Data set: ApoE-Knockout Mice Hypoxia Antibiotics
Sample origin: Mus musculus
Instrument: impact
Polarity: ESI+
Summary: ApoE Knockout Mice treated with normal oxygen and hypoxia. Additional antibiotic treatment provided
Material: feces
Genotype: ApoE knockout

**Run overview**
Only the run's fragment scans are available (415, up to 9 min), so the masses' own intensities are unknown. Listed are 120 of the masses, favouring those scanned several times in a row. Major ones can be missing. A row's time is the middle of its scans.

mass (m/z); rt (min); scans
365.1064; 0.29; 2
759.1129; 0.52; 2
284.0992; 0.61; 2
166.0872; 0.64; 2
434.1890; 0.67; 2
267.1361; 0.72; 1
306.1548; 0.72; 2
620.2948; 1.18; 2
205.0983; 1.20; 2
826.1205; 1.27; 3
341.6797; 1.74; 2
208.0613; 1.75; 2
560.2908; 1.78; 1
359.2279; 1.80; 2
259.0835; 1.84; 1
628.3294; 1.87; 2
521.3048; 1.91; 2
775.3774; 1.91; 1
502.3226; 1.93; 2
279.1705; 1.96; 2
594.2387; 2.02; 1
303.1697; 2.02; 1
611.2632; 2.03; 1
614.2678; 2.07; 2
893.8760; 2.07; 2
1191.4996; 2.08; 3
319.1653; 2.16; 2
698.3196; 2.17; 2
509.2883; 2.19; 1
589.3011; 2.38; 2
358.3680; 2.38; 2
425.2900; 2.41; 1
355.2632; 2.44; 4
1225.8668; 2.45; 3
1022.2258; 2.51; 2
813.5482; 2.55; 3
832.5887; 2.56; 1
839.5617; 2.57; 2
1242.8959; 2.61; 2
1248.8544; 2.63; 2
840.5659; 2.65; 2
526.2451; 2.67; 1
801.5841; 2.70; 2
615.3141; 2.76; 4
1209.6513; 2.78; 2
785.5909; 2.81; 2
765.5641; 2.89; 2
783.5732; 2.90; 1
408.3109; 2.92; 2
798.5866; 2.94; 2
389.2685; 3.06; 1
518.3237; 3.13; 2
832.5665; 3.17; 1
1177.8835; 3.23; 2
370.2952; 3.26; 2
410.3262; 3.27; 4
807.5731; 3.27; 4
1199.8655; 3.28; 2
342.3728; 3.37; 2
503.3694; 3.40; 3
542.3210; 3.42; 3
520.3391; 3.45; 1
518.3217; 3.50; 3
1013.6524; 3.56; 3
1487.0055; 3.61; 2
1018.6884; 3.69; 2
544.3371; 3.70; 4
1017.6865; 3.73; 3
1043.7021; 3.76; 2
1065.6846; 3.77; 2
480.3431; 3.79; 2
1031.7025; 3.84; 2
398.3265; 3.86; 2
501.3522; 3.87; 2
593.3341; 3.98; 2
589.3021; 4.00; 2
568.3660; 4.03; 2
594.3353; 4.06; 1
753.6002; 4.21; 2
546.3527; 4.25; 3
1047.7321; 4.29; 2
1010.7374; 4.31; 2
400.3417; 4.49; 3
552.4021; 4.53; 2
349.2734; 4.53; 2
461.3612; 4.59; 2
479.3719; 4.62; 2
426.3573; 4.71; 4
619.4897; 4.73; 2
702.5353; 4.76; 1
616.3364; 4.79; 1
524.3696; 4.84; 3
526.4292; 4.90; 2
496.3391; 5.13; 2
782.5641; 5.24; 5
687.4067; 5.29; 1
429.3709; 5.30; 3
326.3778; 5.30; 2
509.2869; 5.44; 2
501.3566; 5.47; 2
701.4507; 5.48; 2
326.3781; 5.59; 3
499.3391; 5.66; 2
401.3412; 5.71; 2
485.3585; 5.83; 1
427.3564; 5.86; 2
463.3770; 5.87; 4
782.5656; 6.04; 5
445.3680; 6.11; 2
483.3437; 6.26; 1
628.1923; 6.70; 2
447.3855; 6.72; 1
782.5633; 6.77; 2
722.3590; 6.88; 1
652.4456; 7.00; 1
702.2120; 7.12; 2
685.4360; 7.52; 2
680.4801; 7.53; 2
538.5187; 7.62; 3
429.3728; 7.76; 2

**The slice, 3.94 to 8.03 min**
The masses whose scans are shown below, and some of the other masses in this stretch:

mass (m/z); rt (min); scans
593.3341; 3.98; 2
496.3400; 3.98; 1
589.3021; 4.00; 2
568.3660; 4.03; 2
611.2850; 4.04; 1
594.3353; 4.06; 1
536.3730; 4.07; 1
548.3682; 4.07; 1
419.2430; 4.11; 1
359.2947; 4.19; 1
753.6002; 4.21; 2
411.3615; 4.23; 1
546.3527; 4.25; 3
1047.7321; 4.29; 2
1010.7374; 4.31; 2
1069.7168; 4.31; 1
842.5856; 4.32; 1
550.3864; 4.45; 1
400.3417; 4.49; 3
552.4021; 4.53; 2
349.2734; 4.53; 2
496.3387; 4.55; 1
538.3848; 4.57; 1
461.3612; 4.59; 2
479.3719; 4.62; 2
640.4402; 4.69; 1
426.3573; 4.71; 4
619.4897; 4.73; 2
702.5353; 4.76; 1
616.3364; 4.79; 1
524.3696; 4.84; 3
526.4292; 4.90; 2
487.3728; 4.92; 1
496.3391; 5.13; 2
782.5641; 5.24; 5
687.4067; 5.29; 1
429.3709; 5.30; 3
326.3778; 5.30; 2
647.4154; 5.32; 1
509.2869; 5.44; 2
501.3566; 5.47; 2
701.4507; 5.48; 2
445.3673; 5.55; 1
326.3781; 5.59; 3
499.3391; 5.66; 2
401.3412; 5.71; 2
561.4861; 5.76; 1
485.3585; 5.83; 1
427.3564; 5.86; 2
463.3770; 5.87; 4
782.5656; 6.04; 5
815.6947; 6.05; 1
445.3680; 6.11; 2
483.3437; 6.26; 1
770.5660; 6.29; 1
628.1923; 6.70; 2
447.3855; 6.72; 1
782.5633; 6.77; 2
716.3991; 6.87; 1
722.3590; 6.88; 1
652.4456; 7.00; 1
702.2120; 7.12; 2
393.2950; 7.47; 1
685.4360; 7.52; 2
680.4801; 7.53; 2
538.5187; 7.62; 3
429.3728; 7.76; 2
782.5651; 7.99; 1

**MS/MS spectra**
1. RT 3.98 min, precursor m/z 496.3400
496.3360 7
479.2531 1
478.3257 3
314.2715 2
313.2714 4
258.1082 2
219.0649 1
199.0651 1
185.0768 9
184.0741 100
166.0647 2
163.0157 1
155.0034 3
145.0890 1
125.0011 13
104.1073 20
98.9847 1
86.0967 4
Fragments are those of a lysophosphatidylcholine. Mass fits LPC 16:0, C24H50NO7P, as [M+H]+. Branching and the place of the chain on the backbone are not determined.
Fragment ions:
496.3360 C24H51NO7P+ precursor
184.0741 C5H15NO4P+
125.0011 C2H6O4P+
104.1073 C5H14NO+

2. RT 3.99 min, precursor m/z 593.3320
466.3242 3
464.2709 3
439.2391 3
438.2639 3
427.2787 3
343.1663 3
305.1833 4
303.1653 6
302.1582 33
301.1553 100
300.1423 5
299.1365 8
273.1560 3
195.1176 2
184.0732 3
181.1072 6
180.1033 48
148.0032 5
C33H45N4O6+; most likely C33H44N4O6 as [M+H]+. No structure assigned.
Fragment ions:
303.1653 C12H23N4O5+
301.1553 C17H21N2O3+
299.1365 C12H19N4O5+
180.1033 C10H14NO2+
Candidates for C33H44N4O6 [M+H]+, with the chance of each:
Urobilinogen, CCC1=C(C)C(Cc2[nH]c(Cc3[nH]c(CC4NC(=O)C(C)=C4CC)c(C)c3CCC(=O)O)c(CCC(=O)O)c2C)NC1=O (45%)
other (55%)

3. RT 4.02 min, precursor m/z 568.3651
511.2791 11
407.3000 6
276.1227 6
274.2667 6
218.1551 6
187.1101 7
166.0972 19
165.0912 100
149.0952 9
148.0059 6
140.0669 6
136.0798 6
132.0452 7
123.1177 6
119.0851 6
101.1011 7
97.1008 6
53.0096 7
Best ion formula, uncertain: C31H54NO6S+.
Fragment ions:
407.3000 C25H43O2S+
276.1227 C15H18NO4+
218.1551 C14H20NO+
165.0912 C10H13O2+
149.0952 C10H13O+
148.0059 C4H6NO3S+
136.0798 C5H14NOS+
132.0452 C8H6NO+
123.1177 C9H15+
119.0851 C9H11+
97.1008 C7H13+

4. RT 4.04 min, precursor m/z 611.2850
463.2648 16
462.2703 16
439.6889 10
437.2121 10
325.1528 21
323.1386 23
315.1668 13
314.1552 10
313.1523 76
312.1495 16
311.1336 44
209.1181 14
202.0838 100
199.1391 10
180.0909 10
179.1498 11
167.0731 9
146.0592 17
[M+Na]+ of C33H40N4O6; a weak lead is C=CC1=C(C)C(Cc2[nH]c(Cc3[nH]c(C=C4NC(=O)C(C)=C4CC)c(C)c3CCC(=O)O)c(CCC(=O)O)c2C)NC1=O or something close to it. This ion alone may not settle the call.
Fragment ions:
209.1181 C12H17O3+
179.1498 C6H19N4O2+

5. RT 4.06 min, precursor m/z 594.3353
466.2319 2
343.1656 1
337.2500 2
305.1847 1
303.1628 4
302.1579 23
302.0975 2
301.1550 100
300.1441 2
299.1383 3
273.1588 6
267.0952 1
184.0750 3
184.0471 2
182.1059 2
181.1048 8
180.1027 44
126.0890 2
Composition C33H45N4O6+; not identified further. Class: Tetrapyrroles and derivatives. What was isolated is the M+1 isotope of that ion.

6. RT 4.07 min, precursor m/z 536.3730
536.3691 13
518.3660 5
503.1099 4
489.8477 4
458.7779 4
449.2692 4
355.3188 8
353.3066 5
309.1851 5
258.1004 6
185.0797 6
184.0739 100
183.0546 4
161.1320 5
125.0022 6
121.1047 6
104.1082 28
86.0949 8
Level 3: LPC 19:1 | C27H54NO7P | [M+H]+.
Fragment ions:
536.3691 C27H55NO7P+ precursor
449.2692 C22H42O7P+
355.3188 C22H43O3+
353.3066 C22H41O3+
309.1851 C14H30O5P+
184.0739 C5H15NO4P+
161.1320 C12H17+
104.1082 C5H14NO+

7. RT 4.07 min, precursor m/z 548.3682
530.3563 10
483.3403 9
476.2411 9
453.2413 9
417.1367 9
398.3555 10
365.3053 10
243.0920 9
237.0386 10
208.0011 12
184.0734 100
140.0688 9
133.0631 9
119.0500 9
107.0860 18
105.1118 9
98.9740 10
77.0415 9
Probably LPC 20:2, C28H54NO7P, as [M+H]+.
Fragment ions:
365.3053 C23H41O3+
208.0011 C5H7NO6P+
184.0734 C5H15NO4P+
119.0500 C8H7O+
107.0860 C8H11+

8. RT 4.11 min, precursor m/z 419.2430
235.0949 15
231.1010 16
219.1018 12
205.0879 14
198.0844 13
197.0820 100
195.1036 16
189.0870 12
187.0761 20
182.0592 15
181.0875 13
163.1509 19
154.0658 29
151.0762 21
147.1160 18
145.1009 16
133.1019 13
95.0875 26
Best ion formula, uncertain: C24H35O6+.
Fragment ions:
231.1010 C14H15O3+
219.1018 C13H15O3+
205.0879 C12H13O3+
197.0820 C10H13O4+
187.0761 C12H11O2+
181.0875 C10H13O3+
151.0762 C9H11O2+
147.1160 C11H15+
145.1009 C11H13+
133.1019 C10H13+

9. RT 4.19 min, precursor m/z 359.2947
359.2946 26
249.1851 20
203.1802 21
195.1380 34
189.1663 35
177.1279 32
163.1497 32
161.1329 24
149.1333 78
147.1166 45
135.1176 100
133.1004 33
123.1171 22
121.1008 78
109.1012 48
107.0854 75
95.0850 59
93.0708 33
Composition C24H39O2+; not identified further.
Fragment ions:
359.2946 C24H39O2+ precursor
249.1851 C16H25O2+
203.1802 C15H23+
195.1380 C12H19O2+
177.1279 C12H17O+
163.1497 C12H19+
161.1329 C12H17+
149.1333 C11H17+
147.1166 C11H15+
135.1176 C10H15+
133.1004 C10H13+
123.1171 C9H15+
121.1008 C9H13+
109.1012 C8H13+
107.0854 C8H11+
95.0850 C7H11+
93.0708 C7H9+

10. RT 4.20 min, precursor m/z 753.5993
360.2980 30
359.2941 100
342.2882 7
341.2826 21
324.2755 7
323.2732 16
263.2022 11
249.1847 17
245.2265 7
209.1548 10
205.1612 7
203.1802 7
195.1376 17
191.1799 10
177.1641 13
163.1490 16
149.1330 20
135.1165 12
Composition C48H81O6+; not identified further. Class: Steroids and steroid derivatives.
Fragment ions:
359.2941 C24H39O2+
341.2826 C24H37O+
323.2732 C24H35+
263.2022 C17H27O2+
249.1847 C16H25O2+
245.2265 C18H29+
209.1548 C13H21O2+
203.1802 C15H23+
195.1376 C12H19O2+
191.1799 C14H23+
177.1641 C13H21+
163.1490 C12H19+
149.1330 C11H17+
135.1165 C10H15+

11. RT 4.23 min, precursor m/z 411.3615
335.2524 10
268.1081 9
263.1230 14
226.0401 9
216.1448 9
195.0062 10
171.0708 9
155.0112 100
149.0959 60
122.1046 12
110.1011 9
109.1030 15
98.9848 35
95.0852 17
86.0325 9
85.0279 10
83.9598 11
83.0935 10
Best ion formula, uncertain: C29H47O+. A better scan would help confirm this. Some main peaks are unassigned, so the spectrum may be mixed.

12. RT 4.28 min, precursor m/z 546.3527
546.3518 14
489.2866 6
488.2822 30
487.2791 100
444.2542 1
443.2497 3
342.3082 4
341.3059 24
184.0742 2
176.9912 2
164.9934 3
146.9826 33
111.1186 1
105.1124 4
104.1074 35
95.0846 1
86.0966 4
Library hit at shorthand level: LPC 18:0 | C26H54NO7P | [M+Na]+.
Fragment ions:
546.3518 C26H54NNaO7P+ precursor
487.2791 C23H45NaO7P+
341.3059 C21H41O3+
146.9826 C2H5NaO4P+
104.1074 C5H14NO+
86.0966 C5H12N+

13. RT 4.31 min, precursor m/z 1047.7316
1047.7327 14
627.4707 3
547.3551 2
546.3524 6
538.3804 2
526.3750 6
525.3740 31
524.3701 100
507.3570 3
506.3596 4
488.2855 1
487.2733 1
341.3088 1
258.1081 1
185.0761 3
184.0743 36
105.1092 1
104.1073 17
Appears at about the same time as scan 12, and the two masses fit one molecule, C26H54NO7P, as [M+Na]+ there and [2M+H]+ here. So this ion is probably C52H109N2O14P2+.

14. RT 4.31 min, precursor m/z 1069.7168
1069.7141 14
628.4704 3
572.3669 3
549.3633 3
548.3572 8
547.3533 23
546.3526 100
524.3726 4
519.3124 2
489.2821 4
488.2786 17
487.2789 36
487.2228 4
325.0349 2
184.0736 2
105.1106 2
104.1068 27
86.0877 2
Elutes with scan 12, and the two masses fit one molecule, C26H54NO7P, as [M+Na]+ there and [2M+Na]+ here. The ion is then C52H108N2NaO14P2+.

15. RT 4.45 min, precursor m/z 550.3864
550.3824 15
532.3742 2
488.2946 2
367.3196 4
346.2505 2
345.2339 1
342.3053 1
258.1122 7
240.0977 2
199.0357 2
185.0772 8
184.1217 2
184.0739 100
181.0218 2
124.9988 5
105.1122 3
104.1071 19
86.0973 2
Lipid: LPC 20:1 (C28H56NO7P, [M+H]+). The chain is known only by its carbons and double bonds.
Fragment ions:
550.3824 C28H57NO7P+ precursor
367.3196 C23H43O3+
184.0739 C5H15NO4P+
104.1071 C5H14NO+

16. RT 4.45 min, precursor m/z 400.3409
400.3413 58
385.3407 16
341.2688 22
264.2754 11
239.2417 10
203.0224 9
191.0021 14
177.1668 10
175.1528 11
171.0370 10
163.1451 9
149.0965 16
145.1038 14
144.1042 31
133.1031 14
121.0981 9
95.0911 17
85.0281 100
Composition C23H46NO4+; not identified further.
Fragment ions:
400.3413 C23H46NO4+ precursor
341.2688 C20H37O4+
149.0965 C10H13O+
85.0281 C4H5O2+

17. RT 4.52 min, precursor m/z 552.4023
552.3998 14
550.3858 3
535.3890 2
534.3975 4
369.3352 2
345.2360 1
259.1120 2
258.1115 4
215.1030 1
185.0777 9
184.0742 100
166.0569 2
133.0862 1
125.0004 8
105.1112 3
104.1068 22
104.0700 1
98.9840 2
[M+H]+ of LPC 20:0, C28H58NO7P (rule-based lipid annotation).
Fragment ions:
552.3998 C28H59NO7P+ precursor
184.0742 C5H15NO4P+
125.0004 C2H6O4P+
104.1068 C5H14NO+

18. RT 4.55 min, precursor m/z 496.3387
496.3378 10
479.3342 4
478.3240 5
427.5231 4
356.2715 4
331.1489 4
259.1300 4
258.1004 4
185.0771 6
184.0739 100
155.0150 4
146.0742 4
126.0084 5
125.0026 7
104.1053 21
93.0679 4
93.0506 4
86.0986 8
Composition C24H51NO7P+; not identified further. Class: Glycerophospholipids.
Fragment ions:
496.3378 C24H51NO7P+ precursor
184.0739 C5H15NO4P+

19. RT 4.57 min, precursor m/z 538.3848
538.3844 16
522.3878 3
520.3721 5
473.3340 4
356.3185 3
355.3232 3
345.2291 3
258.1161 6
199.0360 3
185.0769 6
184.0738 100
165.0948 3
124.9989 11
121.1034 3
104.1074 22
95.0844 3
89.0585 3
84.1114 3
Fragments are those of a lysophosphatidylcholine. Mass fits LPC 19:0, C27H56NO7P, as [M+H]+. Branching and the place of the chain on the backbone are not determined.
Fragment ions:
538.3844 C27H57NO7P+ precursor
184.0738 C5H15NO4P+
124.9989 C2H6O4P+
104.1074 C5H14NO+

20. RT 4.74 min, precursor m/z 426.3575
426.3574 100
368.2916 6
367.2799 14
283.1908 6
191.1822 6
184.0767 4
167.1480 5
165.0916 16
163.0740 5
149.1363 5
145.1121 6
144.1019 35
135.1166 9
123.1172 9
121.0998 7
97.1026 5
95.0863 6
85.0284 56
Composition C25H48NO4+; not identified further.
Fragment ions:
426.3574 C25H48NO4+ precursor
283.1908 C16H27O4+
165.0916 C10H13O2+
144.1019 C7H14NO2+
135.1166 C10H15+
123.1172 C9H15+
97.1026 C7H13+
95.0863 C7H11+
85.0284 C4H5O2+

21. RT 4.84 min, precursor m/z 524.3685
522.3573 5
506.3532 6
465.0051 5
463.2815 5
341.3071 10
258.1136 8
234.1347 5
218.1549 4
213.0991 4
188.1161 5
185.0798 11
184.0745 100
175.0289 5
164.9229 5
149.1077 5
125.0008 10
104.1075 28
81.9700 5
[M+H]+ of LPC 18:0, C26H54NO7P (rule-based lipid annotation).
Fragment ions:
341.3071 C21H41O3+
218.1549 C14H20NO+
184.0745 C5H15NO4P+
125.0008 C2H6O4P+
104.1075 C5H14NO+

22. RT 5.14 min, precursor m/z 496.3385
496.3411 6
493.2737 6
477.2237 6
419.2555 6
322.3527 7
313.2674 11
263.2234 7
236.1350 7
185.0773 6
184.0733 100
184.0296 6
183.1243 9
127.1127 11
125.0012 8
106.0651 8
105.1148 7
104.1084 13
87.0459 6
[M+H]+ of LPC 16:0, C24H50NO7P (rule-based lipid annotation).
Fragment ions:
496.3411 C24H51NO7P+ precursor
419.2555 C21H40O6P+
263.2234 C14H31O4+
184.0733 C5H15NO4P+
127.1127 C8H15O+
125.0012 C2H6O4P+
106.0651 C7H8N+
104.1084 C5H14NO+

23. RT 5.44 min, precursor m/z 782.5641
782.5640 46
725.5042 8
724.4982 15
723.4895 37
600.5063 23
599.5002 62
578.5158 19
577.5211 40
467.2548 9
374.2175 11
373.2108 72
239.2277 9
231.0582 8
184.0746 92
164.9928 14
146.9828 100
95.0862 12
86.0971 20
Composition C42H82NNaO8P+; not identified further.
Fragment ions:
782.5640 C42H82NNaO8P+ precursor
723.4895 C39H73NaO8P+
467.2548 C23H41NaO6P+
164.9928 C2H7NaO5P+
146.9828 C2H5NaO4P+
95.0862 C7H11+
86.0971 C5H12N+

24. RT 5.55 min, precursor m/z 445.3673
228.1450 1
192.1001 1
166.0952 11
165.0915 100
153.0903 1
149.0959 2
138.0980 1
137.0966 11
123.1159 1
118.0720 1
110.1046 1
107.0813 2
C29H49O3+; most likely C29H48O3 as [M+H]+. No structure assigned.
Fragment ions:
165.0915 C10H13O2+
137.0966 C9H13O+
Candidates for C29H48O3 [M+H]+, with the chance of each:
Cc1c(C)c2c(c(C)c1O)CCC(C)(CCCC(C)CCCC(C)CCCC(C)C=O)O2 (in silico) (9%)
Cc1c(C)c2c(c(C)c1O)CCC(C)(CCCC(C)CCCC(C)CCCC1(C)CO1)O2 (in silico) (4%)
Cc1c(C)c2c(c(C)c1O)CC(=O)C(C)(CCCC(C)CCCC(C)CCCC(C)C)O2 (3%)
other (84%)

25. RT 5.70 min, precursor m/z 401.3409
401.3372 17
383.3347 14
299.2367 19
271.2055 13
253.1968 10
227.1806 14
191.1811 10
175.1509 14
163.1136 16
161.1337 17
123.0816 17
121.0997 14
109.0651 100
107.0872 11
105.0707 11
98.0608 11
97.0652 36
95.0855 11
C27H45O2+; most likely C27H44O2 as [M+H]+. No structure assigned.
Fragment ions:
299.2367 C21H31O+
271.2055 C19H27O+
227.1806 C17H23+
191.1811 C14H23+
161.1337 C12H17+
123.0816 C8H11O+
109.0651 C7H9O+
105.0707 C8H9+
97.0652 C6H9O+
95.0855 C7H11+
Candidates for C27H44O2 [M+H]+, with the chance of each:
CC(C)CC(O)CC(C)C1CCC2C3CCC4=CC(=O)CCC4(C)C3CCC12C (25%)
CC(C)CCC(O)C(C)C1CCC2C3CCC4=CC(=O)CCC4(C)C3CCC12C (8%)
3-oxocholest-4-en-26-ol, CC(CO)CCCC(C)C1CCC2C3CCC4=CC(=O)CCC4(C)C3CCC12C (5%)
CC(C)C(O)CCC(C)C1CCC2C3CCC4=CC(=O)CCC4(C)C3CCC12C (in silico) (3%)
other (59%)

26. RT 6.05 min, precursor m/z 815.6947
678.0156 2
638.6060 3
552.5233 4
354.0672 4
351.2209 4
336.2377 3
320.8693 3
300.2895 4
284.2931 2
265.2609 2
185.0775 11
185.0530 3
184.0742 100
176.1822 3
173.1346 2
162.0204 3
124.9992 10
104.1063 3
Fragments are those of a sphingomyelin. Mass fits SM 42:1;O2, C47H95N2O6P, as [M+H]+.
Fragment ions:
184.0742 C5H15NO4P+

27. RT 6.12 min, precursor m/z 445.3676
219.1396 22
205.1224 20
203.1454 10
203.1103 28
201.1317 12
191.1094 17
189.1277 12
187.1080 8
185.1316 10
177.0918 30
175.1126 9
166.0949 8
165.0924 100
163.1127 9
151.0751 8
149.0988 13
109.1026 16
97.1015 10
Composition C29H49O3+; not identified further.
Fragment ions:
219.1396 C14H19O2+
205.1224 C13H17O2+
189.1277 C13H17O+
185.1316 C14H17+
177.0918 C11H13O2+
175.1126 C12H15O+
165.0924 C10H13O2+
163.1127 C11H15O+
151.0751 C9H11O2+
109.1026 C8H13+
97.1015 C7H13+

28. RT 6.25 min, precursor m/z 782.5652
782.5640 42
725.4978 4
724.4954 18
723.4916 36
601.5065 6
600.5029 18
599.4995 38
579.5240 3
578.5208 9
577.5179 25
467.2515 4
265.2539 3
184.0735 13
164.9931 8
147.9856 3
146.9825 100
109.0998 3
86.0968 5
C42H82NNaO8P+; most likely C42H82NO8P as [M+Na]+. No structure assigned.
Fragment ions:
724.4954 C38H72NNaO8P+
723.4916 C39H73NaO8P+
467.2515 C23H41NaO6P+
164.9931 C2H7NaO5P+
146.9825 C2H5NaO4P+
86.0968 C5H12N+

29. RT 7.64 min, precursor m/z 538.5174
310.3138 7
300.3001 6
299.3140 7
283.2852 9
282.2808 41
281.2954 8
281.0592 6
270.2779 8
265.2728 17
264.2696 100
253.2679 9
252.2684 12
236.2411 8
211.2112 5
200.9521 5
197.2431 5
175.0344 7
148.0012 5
Level 3: Cer 18:1;O2/16:0 | C34H67NO3 | [M+H]+.
Fragment ions:
282.2808 C18H36NO+
270.2779 C17H36NO+
264.2696 C18H34N+
252.2684 C17H34N+

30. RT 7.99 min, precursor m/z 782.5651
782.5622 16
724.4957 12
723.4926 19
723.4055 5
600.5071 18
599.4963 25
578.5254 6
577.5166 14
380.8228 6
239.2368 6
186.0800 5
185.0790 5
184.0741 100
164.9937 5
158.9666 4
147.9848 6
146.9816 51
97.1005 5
Composition C42H82NNaO8P+; not identified further.
Fragment ions:
724.4957 C38H72NNaO8P+
723.4926 C39H73NaO8P+
600.5071 C33H72NNaO4P+
239.2368 C16H31O+
164.9937 C2H7NaO5P+
146.9816 C2H5NaO4P+
97.1005 C7H13+

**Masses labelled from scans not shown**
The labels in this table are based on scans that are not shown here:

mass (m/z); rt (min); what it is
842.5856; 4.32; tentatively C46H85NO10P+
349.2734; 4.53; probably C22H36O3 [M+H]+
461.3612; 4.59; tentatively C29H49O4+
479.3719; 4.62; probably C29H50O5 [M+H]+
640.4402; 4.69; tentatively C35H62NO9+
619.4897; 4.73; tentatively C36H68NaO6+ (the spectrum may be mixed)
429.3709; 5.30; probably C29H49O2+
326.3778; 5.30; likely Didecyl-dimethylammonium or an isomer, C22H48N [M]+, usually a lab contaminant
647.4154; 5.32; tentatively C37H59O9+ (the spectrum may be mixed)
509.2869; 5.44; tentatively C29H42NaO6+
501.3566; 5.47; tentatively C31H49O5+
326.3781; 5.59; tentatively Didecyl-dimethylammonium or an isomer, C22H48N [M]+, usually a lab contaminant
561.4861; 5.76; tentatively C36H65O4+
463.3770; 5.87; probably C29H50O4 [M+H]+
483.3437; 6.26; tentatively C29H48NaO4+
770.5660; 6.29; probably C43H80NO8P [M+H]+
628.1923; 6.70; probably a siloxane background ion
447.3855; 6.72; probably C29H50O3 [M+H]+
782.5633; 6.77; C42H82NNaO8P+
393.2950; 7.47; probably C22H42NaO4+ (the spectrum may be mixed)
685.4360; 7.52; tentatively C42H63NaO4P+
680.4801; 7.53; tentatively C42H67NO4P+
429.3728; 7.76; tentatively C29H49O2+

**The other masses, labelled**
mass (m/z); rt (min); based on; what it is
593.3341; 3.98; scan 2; probably C33H44N4O6 [M+H]+
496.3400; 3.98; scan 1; LPC 16:0, C24H50NO7P [M+H]+
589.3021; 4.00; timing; probably [M+H]+ of the molecule that gives 611.2850 (C33H40N4O6)
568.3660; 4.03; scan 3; tentatively C31H54NO6S+
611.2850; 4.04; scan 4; tentatively C=CC1=C(C)C(Cc2[nH]c(Cc3[nH]c(C=C4NC(=O)C(C)=C4CC)c(C)c3CCC(=O)O)c(CCC(=O)O)c2C)NC1=O or an isomer, C33H40N4O6 [M+Na]+
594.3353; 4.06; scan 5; perhaps an isotope peak of C33H45N4O6+
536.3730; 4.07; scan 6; LPC 19:1, C27H54NO7P [M+H]+
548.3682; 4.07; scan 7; likely LPC 20:2, C28H54NO7P [M+H]+
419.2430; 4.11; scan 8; tentatively C24H35O6+
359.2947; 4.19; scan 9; C24H39O2+
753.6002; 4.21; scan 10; C48H81O6+
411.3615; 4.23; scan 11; tentatively C29H47O+ (the spectrum may be mixed)
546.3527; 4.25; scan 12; putatively LPC 18:0, C26H54NO7P [M+Na]+
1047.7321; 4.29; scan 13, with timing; probably [2M+H]+ of the molecule that gives 546.3527 (putatively LPC 18:0)
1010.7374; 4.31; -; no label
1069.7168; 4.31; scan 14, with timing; probably [2M+Na]+ of the molecule that gives 546.3527 (putatively LPC 18:0)
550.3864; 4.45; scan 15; LPC 20:1, C28H56NO7P [M+H]+
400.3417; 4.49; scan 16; C23H46NO4+
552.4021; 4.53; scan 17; LPC 20:0, C28H58NO7P [M+H]+
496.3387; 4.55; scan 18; C24H51NO7P+
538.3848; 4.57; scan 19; LPC 19:0, C27H56NO7P [M+H]+
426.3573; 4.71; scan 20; C25H48NO4+
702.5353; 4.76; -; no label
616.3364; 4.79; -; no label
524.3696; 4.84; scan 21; LPC 18:0, C26H54NO7P [M+H]+
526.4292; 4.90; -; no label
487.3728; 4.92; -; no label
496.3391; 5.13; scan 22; LPC 16:0, C24H50NO7P [M+H]+
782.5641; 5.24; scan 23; C42H82NNaO8P+
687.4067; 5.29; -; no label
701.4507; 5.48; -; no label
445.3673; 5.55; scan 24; probably C29H48O3 [M+H]+
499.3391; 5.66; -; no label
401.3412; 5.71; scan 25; probably C27H44O2 [M+H]+
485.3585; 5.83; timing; probably [M+Na]+ of the molecule that gives 463.3770 (C29H50O4)
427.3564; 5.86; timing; probably [M+H-2H2O]+ of the molecule that gives 463.3770 (C29H50O4)
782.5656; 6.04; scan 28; probably C42H82NO8P [M+Na]+
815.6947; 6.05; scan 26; SM 42:1;O2, C47H95N2O6P [M+H]+
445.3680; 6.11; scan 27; C29H49O3+
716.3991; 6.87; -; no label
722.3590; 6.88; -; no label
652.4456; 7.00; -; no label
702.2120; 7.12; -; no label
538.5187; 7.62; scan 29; Cer 18:1;O2/16:0, C34H67NO3 [M+H]+
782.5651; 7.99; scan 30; C42H82NNaO8P+

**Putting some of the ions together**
- At 4.04 min, 2 masses probably come from one molecule, tentatively C=CC1=C(C)C(Cc2[nH]c(Cc3[nH]c(C=C4NC(=O)C(C)=C4CC)c(C)c3CCC(=O)O)c(CCC(=O)O)c2C)NC1=O or an isomer (C33H40N4O6): 611.2850 [M+Na]+ and 589.3021 [M+H]+.
- At 4.25 min, 3 masses probably come from one molecule, putatively LPC 18:0 (C26H54NO7P): 546.3527 [M+Na]+, 1047.7321 [2M+H]+ and 1069.7168 [2M+Na]+.
- At 5.87 min, 3 masses probably come from one molecule, C29H50O4: 463.3770 [M+H]+, 485.3585 [M+Na]+ and 427.3564 [M+H-2H2O]+.